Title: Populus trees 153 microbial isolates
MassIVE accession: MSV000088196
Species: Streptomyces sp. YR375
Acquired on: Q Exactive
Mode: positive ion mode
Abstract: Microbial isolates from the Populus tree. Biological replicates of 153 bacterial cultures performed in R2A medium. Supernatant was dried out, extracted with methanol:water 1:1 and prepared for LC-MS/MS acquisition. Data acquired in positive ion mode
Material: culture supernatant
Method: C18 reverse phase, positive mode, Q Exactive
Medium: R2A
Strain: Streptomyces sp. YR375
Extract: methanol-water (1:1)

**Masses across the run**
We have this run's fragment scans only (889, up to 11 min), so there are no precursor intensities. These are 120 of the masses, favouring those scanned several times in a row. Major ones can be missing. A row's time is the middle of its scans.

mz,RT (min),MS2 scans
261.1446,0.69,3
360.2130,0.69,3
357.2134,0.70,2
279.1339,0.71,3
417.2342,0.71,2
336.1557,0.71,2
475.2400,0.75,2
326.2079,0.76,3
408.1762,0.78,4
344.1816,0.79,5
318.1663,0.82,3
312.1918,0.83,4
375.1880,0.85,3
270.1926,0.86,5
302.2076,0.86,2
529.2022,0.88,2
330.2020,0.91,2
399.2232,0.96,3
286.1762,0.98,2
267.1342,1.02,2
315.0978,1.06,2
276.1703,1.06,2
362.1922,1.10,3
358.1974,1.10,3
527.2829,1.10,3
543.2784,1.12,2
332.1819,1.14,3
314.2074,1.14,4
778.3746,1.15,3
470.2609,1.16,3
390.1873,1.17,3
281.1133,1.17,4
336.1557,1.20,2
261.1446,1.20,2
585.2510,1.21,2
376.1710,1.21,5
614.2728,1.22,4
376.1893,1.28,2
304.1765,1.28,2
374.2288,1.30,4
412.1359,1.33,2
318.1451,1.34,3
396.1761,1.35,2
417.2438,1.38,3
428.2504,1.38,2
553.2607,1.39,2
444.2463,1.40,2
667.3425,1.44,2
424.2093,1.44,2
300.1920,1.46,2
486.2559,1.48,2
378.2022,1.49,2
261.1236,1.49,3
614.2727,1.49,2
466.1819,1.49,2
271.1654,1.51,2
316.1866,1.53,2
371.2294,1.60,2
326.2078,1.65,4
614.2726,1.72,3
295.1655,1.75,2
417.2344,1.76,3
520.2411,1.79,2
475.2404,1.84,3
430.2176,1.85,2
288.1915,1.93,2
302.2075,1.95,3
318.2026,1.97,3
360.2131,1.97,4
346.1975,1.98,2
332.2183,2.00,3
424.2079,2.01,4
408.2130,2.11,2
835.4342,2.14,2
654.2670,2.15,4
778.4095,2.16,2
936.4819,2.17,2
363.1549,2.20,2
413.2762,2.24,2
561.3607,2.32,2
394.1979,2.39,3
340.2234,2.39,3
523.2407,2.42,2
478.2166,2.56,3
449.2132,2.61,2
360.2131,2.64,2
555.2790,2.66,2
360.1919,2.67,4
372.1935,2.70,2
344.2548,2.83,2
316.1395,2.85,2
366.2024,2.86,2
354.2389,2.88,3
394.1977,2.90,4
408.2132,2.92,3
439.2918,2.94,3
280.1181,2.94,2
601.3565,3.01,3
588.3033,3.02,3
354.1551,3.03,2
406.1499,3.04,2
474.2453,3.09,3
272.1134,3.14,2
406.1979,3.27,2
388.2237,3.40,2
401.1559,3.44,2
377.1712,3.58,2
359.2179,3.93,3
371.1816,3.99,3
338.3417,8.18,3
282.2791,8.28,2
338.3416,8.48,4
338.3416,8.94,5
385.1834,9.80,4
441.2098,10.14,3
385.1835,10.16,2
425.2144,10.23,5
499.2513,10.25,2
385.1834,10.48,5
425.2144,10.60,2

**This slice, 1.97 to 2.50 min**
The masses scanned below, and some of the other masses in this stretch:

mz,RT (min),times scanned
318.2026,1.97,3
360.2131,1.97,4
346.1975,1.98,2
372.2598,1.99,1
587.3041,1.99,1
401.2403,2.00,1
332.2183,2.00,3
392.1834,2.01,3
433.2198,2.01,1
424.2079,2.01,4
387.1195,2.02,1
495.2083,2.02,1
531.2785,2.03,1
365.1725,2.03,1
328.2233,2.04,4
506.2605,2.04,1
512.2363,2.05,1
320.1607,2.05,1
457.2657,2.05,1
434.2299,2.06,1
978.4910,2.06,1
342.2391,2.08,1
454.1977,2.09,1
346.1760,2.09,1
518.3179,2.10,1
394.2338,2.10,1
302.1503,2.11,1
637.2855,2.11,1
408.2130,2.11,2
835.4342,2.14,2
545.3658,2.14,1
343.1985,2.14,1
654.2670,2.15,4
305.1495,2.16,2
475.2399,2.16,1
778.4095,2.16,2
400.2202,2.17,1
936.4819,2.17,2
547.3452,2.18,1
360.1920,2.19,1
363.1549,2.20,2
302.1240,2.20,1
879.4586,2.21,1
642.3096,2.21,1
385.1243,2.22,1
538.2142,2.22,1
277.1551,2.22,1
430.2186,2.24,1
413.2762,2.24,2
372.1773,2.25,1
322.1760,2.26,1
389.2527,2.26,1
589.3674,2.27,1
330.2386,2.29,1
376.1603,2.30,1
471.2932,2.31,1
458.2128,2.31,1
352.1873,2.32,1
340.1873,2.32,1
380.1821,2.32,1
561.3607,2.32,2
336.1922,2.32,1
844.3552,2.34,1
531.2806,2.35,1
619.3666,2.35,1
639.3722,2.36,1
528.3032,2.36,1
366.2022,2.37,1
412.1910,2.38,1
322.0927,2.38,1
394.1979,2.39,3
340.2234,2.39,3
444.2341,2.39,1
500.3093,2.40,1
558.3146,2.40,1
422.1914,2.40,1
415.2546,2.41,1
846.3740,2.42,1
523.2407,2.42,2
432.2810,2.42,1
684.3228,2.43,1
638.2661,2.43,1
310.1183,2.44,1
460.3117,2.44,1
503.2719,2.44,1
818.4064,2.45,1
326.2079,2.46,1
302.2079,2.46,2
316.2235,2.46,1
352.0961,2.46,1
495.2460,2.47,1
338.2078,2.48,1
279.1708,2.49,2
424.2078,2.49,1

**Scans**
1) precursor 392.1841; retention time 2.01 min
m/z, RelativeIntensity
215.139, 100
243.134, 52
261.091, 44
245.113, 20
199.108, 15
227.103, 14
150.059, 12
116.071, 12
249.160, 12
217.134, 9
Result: Likely formula C16H29N3O6S ([M+H]+, ion C16H30N3O6S+). Confidence 0.98.

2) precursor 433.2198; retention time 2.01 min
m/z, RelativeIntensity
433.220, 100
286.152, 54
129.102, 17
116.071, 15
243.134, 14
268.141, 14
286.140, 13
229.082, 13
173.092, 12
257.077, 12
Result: Likely formula C20H28N6O5 ([M+H]+, ion C20H29N6O5+). A better scan would help confirm this. Confidence 0.81.

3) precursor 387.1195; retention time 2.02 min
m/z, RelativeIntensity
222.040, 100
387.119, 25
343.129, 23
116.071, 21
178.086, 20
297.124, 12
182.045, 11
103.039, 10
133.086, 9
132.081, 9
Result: Precursor loses CO2 to 343.129. Low-mass fragments fit 133.086 C6H13O3+, 132.081 C9H10N+, 116.071 C5H10NO2+, 103.039 C4H7O3+. Formula candidates: C19H19N2O7+ 0.20. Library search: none.

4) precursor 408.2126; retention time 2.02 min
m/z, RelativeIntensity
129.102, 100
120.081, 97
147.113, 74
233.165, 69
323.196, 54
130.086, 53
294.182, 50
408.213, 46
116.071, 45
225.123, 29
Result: Likely formula C20H29N3O6 ([M+H]+, ion C20H30N3O6+). A better scan would help confirm this. Confidence 0.90.

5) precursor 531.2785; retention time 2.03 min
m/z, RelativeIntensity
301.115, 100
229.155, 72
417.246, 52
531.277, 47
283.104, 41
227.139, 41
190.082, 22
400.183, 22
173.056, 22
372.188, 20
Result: Likely formula C22H38N6O9 ([M+H]+, ion C22H39N6O9+). Confidence 0.88.

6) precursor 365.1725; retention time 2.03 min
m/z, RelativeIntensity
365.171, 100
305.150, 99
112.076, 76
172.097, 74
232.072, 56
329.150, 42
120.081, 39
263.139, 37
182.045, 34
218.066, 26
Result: Ion formula probably C18H25N2O6+. Confidence 0.77.

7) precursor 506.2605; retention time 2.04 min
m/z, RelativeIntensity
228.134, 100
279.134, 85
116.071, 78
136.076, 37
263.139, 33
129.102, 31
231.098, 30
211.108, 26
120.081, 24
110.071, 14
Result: Likely formula C24H35N5O7 ([M+H]+, ion C24H36N5O7+). Confidence 0.97. Likely class: Carboxylic acids and derivatives.

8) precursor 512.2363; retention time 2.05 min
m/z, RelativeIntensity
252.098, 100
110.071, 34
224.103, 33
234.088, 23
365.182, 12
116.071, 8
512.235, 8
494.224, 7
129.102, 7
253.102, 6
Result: Likely formula C22H33N5O9 ([M+H]+, ion C22H34N5O9+). Confidence 0.96.

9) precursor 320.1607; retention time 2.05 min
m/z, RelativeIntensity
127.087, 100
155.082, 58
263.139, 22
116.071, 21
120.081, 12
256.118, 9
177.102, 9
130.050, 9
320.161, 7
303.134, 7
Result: Ion formula C16H22N3O4+; adduct and structure open. Confidence 1.00.

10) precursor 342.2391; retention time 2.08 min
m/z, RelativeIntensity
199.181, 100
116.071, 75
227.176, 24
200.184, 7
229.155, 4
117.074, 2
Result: Tentatively Ile-Ile-Pro, CCC(C)C(N)C(=O)NC(C(=O)N1CCCC1C(=O)O)C(C)CC or a related isomer (C17H31N3O4, [M+H]+). Confidence 0.52.
Candidates for C17H31N3O4 [M+H]+, with the chance of each: Ile-Ile-Pro, CCC(C)C(N)C(=O)NC(C(=O)N1CCCC1C(=O)O)C(C)CC, p=0.10; Ile-Leu-Pro, CCC(C)C(N)C(=O)NC(CC(C)C)C(=O)N1CCCC1C(=O)O, p=0.07; Leu-Leu-Pro, CC(C)CC(N)C(=O)NC(CC(C)C)C(=O)N1CCCC1C(=O)O, p=0.06; Leu-Ile-Pro, CCC(C)C(NC(=O)C(N)CC(C)C)C(=O)N1CCCC1C(=O)O, p=0.06; none of these, p=0.71

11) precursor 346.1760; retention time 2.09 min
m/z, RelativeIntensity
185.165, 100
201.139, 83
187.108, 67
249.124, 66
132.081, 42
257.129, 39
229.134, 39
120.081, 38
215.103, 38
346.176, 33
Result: Ion formula probably C18H24N3O4+. This ion alone may not settle the call. Confidence 0.78.

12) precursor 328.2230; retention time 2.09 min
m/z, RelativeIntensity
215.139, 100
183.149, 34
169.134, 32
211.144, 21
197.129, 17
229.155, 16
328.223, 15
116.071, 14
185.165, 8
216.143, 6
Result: Likely formula C16H29N3O4 ([M+H]+, ion C16H30N3O4+). Confidence 0.98.
Candidates for C16H29N3O4 [M+H]+, with the chance of each: Ile-Pro-Val, CCC(C)C(N)C(=O)N1CCCC1C(=O)NC(C(=O)O)C(C)C, p=0.28; Leu-Pro-Val, CC(C)CC(N)C(=O)N1CCCC1C(=O)NC(C(=O)O)C(C)C, p=0.14; Diprotin B, CC(C)CC(NC(=O)C1CCCN1C(=O)C(N)C(C)C)C(=O)O, p=0.08; CCC(C)C(NC(=O)C1CCCN1C(=O)C(N)C(C)C)C(=O)O, p=0.06; none of these, p=0.44

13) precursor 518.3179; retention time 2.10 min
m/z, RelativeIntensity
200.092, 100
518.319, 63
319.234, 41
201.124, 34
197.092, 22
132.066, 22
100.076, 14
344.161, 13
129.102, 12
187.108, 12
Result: Ion formula probably C23H44N5O8+. Confidence 0.58.

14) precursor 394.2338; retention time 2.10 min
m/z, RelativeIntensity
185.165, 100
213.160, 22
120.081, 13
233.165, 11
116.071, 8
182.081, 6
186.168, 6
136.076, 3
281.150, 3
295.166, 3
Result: Tentatively Val-Leu-Tyr, CC(C)CC(NC(=O)C(N)C(C)C)C(=O)NC(Cc1ccc(O)cc1)C(=O)O or a related isomer (C20H31N3O5, [M+H]+). Confidence 0.52.

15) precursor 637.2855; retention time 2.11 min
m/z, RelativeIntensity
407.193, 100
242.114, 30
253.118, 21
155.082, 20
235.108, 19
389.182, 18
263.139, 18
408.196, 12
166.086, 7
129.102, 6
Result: Low-mass fragments fit 155.082 C7H11N2O2+. No formula scored well. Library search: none.

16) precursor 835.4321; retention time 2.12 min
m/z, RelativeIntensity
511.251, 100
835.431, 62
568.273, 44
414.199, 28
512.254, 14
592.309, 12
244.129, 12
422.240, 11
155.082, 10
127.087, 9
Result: Ion formula probably C37H59N10O12+. Confidence 0.75.

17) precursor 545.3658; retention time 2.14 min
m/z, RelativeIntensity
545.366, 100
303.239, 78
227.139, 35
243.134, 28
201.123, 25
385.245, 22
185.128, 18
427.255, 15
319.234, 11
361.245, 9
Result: Likely formula C25H48N6O7 ([M+H]+, ion C25H49N6O7+). Confidence 1.00.
Candidates for C25H48N6O7 [M+H]+, with the chance of each: CC(=O)N(O)CCCCCNC(=O)CCC(=O)N(O)CCCCCNC(=O)CCC(=O)NCCCCCN, p=0.15; CC(=O)NCCCCCNC(=O)CCC(=O)N(O)CCCCCNC(=O)CCC(=O)N(O)CCCCCN, p=0.08; CC(=O)N(O)CCCCCNC(=O)CCC(=O)NCCCCCNC(=O)CCC(=O)N(O)CCCCCN, p=0.05; none of these, p=0.72

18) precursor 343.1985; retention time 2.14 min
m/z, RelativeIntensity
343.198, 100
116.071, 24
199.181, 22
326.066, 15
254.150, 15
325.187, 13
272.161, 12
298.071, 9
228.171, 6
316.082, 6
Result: Precursor loses H2O to 325.187. Ion formula probably C15H27N4O5+. Confidence 0.81.

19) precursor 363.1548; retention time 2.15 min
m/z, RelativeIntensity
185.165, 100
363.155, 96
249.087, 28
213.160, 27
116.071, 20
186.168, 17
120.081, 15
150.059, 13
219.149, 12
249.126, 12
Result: Ion formula probably C18H23N2O6+. A better scan would help confirm this.

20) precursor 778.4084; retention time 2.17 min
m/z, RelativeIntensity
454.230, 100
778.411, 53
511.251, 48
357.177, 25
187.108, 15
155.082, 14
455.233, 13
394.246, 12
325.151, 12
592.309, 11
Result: Ion formula probably C35H56N9O11+. Confidence 0.71.
Candidates for C35H55N9O11 [M+H]+, with the chance of each: CC(C)CC(NC(=O)C1CCCN1C(=O)CN)C(=O)NCC(=O)N1CCCC1C(=O)N1CC(O)CC1C(=O)NCC(=O)N1CCCC1C(=O)NC(C)C(=O)O (in silico), p=0.11; none of these, p=0.89

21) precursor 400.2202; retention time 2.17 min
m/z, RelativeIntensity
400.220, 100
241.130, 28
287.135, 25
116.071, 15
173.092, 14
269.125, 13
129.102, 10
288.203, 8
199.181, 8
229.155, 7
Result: Low-mass fragments fit 173.092 C7H13N2O3+, 116.071 C5H10NO2+. No formula scored well. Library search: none.

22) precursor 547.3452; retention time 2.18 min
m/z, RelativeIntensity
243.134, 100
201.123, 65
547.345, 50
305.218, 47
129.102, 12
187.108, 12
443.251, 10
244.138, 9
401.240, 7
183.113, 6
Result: Tentatively CC(=O)N(O)CCCCCNC(=O)CCC(=O)N(O)CCCCCNC(=O)CCC(=O)N(O)CCCCN (C24H46N6O8, [M+H]+). Confidence 0.51.
Candidates for C24H46N6O8 [M+H]+, with the chance of each: CC(=O)N(O)CCCCCNC(=O)CCC(=O)N(O)CCCCCNC(=O)CCC(=O)N(O)CCCCN, p=0.51; none of these, p=0.49

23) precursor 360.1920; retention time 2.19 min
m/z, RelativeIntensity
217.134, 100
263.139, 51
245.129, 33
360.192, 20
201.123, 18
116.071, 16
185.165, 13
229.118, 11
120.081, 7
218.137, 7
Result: Tentatively Pro-Pro-Phe, O=C(O)C(Cc1ccccc1)NC(=O)C1CCCN1C(=O)C1CCCN1 or a related isomer (C19H25N3O4, [M+H]+). Confidence 0.53. Likely class: Polypeptides.

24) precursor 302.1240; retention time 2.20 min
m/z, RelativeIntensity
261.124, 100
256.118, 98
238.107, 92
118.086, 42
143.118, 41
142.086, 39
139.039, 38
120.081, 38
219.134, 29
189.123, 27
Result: Precursor loses CH2O2 to 256.118, CH2O2 + H2O to 238.107. Likely formula C13H19NO7 ([M+H]+, ion C13H20NO7+). A better scan would help confirm this. Confidence 0.84.

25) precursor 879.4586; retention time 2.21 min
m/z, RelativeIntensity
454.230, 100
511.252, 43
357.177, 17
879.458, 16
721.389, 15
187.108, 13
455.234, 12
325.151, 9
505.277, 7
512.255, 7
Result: No formula scored well. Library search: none.

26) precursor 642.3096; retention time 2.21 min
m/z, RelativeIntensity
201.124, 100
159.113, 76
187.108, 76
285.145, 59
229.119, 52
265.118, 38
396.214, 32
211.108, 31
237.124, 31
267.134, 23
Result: Low-mass fragments fit 159.113 C7H15N2O2+. No formula scored well. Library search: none.

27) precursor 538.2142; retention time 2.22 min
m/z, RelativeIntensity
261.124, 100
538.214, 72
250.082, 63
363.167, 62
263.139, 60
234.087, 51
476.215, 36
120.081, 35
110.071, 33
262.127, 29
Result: Low-mass fragments fit 110.071 C5H8N3+. Possible markers: 110.071 (histidine immonium). Formula candidates: C23H32N5O10+ 0.11. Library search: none.

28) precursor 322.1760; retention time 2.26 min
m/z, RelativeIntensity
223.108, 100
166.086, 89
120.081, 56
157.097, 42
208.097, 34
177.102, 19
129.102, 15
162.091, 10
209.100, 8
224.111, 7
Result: Likely Val-Gly-Phe, CC(C)C(N)C(=O)NCC(=O)NC(Cc1ccccc1)C(=O)O or a close isomer (C16H23N3O4, [M+H]+). Confidence 0.71.

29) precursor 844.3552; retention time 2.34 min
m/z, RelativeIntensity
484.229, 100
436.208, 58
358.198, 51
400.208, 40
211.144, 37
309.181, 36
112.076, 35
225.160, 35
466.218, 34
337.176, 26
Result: Low-mass fragments fit 112.076 C6H10NO+. No formula scored well. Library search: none.

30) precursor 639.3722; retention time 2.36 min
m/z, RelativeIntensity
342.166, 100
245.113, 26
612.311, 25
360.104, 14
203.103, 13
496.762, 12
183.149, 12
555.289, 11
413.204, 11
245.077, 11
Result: Likely formula C30H50N6O9 ([M+H]+, ion C30H51N6O9+). A better scan would help confirm this. Confidence 0.78.

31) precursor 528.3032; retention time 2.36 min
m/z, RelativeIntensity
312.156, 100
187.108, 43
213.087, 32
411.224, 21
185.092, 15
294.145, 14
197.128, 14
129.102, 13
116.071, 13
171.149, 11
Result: Likely formula C24H41N5O8 ([M+H]+, ion C24H42N5O8+). Confidence 0.82.
Candidates for C24H41N5O8 [M+H]+, with the chance of each: CC(C)C(NC(=O)C(NC(=O)C(NC(=O)C(N)CC(=O)N1CCCC1C(=O)O)C(C)C)C(C)C)C(=O)O (in silico), p=0.10; none of these, p=0.90

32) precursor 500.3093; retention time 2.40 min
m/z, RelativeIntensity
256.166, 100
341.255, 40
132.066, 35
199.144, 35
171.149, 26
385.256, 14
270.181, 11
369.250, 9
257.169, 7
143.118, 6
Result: Ion formula probably C23H42N5O7+. Confidence 0.64.

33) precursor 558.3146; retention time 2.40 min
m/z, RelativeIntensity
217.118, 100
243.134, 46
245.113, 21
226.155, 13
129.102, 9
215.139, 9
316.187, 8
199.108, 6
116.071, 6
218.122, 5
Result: Low-mass fragments fit 116.071 C5H10NO2+. No formula scored well. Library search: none.

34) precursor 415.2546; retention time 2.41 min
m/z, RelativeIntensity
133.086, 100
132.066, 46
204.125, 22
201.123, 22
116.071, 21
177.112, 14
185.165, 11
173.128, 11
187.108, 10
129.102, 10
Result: Likely formula C19H34N4O6 ([M+H]+, ion C19H35N4O6+). A better scan would help confirm this. Confidence 0.82.

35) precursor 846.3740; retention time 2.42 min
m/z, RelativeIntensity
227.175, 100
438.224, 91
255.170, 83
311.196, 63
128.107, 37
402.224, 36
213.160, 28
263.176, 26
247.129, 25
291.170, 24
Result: Low-mass fragments fit 128.107 C7H14NO+. No formula scored well. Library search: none.

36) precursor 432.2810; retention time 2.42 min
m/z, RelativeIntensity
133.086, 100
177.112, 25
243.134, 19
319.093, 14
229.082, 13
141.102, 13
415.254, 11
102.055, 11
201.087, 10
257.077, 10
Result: Elutes with scan 34, and the two masses fit one molecule, C19H34N4O6, as [M+H]+ there and [M+NH4]+ here. From this scan alone: Precursor loses NH3 to 415.254. Likely Nonaethylene glycol, OCCOCCOCCOCCOCCOCCOCCOCCOCCO or a close isomer (C18H38O10, [M+NH4]+). Confidence 0.76. Likely class: Organooxygen compounds.
Candidates for C18H38O10 [M+NH4]+, with the chance of each: Nonaethylene glycol, OCCOCCOCCOCCOCCOCCOCCOCCOCCO, p=0.35; none of these, p=0.65

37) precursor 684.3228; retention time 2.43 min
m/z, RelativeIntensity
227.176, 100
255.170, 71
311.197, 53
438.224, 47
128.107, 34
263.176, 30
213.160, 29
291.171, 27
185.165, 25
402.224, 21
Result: Low-mass fragments fit 128.107 C7H14NO+. No formula scored well. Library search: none.

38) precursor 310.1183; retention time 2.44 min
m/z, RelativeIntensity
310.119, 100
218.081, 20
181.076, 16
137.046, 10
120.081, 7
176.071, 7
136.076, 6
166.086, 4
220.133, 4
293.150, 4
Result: Precursor loses C5H7NO3 to 181.076. Ion formula probably C17H16N3O3+. A better scan would help confirm this. Confidence 0.75.

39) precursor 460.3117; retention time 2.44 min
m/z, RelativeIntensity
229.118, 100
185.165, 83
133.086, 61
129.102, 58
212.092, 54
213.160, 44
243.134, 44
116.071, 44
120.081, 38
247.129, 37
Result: Ion formula probably C20H46NO10+. A better scan would help confirm this. Some main peaks are unassigned, so the spectrum may be mixed.

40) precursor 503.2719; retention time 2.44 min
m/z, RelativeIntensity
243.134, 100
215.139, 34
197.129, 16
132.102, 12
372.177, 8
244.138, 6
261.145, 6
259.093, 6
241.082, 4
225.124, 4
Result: Tentatively CC(C)CC(N)C(=O)NC(CCC(=O)O)C(=O)NC(CCC(=O)O)C(=O)NC(CC(C)C)C(=O)O or a related isomer (C22H38N4O9, [M+H]+). Confidence 0.51.
Candidates for C22H38N4O9 [M+H]+, with the chance of each: CC(C)CC(N)C(=O)NC(CCC(=O)O)C(=O)NC(CCC(=O)O)C(=O)NC(CC(C)C)C(=O)O, p=0.16; none of these, p=0.84

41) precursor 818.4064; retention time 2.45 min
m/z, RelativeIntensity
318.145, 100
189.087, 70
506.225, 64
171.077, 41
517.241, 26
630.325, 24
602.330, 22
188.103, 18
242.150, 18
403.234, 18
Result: Low-mass fragments fit 171.077 C7H11N2O3+. No formula scored well. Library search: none.

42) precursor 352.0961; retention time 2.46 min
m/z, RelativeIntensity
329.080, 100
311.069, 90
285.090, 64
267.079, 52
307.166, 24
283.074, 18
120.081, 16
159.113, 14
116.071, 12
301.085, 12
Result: Low-mass fragments fit 116.071 C5H10NO2+. No formula scored well. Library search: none.

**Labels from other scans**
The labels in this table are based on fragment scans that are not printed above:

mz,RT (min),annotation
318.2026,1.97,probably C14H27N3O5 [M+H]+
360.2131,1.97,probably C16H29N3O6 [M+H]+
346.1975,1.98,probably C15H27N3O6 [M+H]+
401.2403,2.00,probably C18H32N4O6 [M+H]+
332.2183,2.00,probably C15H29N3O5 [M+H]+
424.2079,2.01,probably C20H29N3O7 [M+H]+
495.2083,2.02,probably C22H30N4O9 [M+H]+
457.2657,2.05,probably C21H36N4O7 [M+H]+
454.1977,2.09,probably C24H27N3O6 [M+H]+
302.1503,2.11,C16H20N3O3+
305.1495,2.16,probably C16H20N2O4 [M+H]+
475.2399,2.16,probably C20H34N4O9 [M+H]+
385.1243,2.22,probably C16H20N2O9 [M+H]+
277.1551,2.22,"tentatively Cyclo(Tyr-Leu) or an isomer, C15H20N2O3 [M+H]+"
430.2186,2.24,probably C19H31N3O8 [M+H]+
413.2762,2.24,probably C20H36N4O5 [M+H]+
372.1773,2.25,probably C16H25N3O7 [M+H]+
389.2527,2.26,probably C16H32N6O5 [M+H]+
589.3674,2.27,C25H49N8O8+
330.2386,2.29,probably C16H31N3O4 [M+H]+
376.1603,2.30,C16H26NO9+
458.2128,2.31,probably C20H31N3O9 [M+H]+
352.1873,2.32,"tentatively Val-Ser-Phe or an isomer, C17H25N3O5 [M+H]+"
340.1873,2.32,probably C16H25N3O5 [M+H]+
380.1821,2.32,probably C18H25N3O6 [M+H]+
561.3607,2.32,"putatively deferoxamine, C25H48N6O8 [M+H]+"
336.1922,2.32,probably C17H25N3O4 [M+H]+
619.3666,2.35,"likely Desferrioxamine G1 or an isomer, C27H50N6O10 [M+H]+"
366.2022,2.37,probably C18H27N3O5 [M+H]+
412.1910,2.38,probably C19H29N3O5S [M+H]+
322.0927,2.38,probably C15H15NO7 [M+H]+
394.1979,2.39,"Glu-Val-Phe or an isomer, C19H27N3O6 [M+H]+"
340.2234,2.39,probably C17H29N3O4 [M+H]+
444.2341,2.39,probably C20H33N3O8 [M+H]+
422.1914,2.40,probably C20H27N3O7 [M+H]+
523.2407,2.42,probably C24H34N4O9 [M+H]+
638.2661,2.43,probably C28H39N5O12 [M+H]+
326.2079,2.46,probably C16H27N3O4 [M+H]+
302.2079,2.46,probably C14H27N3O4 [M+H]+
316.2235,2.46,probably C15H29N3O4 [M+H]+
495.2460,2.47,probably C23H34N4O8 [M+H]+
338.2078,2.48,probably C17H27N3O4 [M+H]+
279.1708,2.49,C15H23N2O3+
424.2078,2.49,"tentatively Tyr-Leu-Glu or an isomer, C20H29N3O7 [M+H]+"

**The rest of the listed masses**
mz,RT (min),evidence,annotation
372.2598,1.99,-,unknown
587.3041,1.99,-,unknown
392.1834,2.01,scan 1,probably C16H29N3O6S [M+H]+
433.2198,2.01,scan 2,probably C20H28N6O5 [M+H]+
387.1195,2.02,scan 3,unknown
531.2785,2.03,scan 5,probably C22H38N6O9 [M+H]+
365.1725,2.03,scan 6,tentatively C18H25N2O6+
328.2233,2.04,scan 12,probably C16H29N3O4 [M+H]+
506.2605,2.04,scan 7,probably C24H35N5O7 [M+H]+
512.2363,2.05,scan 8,probably C22H33N5O9 [M+H]+
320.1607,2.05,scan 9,C16H22N3O4+
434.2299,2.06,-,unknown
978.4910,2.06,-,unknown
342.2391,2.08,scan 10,"tentatively Ile-Ile-Pro or an isomer, C17H31N3O4 [M+H]+"
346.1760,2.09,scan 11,tentatively C18H24N3O4+
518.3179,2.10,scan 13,tentatively C23H44N5O8+
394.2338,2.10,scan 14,"tentatively Val-Leu-Tyr or an isomer, C20H31N3O5 [M+H]+"
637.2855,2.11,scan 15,unknown
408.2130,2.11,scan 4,probably C20H29N3O6 [M+H]+
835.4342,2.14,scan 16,tentatively C37H59N10O12+
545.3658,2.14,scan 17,probably C25H48N6O7 [M+H]+
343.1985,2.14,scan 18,tentatively C15H27N4O5+
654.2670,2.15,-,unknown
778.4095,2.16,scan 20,tentatively C35H56N9O11+
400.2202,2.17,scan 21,unknown
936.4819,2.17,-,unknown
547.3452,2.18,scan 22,"tentatively CC(=O)N(O)CCCCCNC(=O)CCC(=O)N(O)CCCCCNC(=O)CCC(=O)N(O)CCCCN, C24H46N6O8 [M+H]+"
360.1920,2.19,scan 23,"tentatively Pro-Pro-Phe or an isomer, C19H25N3O4 [M+H]+"
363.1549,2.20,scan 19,tentatively C18H23N2O6+
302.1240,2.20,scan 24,probably C13H19NO7 [M+H]+
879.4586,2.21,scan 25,unknown
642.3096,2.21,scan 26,unknown
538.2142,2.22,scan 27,unknown
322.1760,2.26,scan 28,"likely Val-Gly-Phe or an isomer, C16H23N3O4 [M+H]+"
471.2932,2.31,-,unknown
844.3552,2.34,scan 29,unknown
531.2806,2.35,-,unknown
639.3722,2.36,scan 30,probably C30H50N6O9 [M+H]+
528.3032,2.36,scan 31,probably C24H41N5O8 [M+H]+
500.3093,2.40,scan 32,tentatively C23H42N5O7+
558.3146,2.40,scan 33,unknown
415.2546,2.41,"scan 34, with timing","probably C19H34N4O6 [M+H]+, though it may just be [M+H]+ of the molecule that gives 432.2810 (likely Nonaethylene glycol or an isomer), usually a lab contaminant"
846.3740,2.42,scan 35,unknown
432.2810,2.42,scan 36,"likely Nonaethylene glycol or an isomer, C18H38O10 [M+NH4]+, usually a lab contaminant"
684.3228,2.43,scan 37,unknown
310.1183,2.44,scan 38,tentatively C17H16N3O3+
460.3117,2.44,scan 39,tentatively C20H46NO10+ (the spectrum may be mixed)
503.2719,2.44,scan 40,"tentatively CC(C)CC(N)C(=O)NC(CCC(=O)O)C(=O)NC(CCC(=O)O)C(=O)NC(CC(C)C)C(=O)O or an isomer, C22H38N4O9 [M+H]+"
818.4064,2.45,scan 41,unknown
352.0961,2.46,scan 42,unknown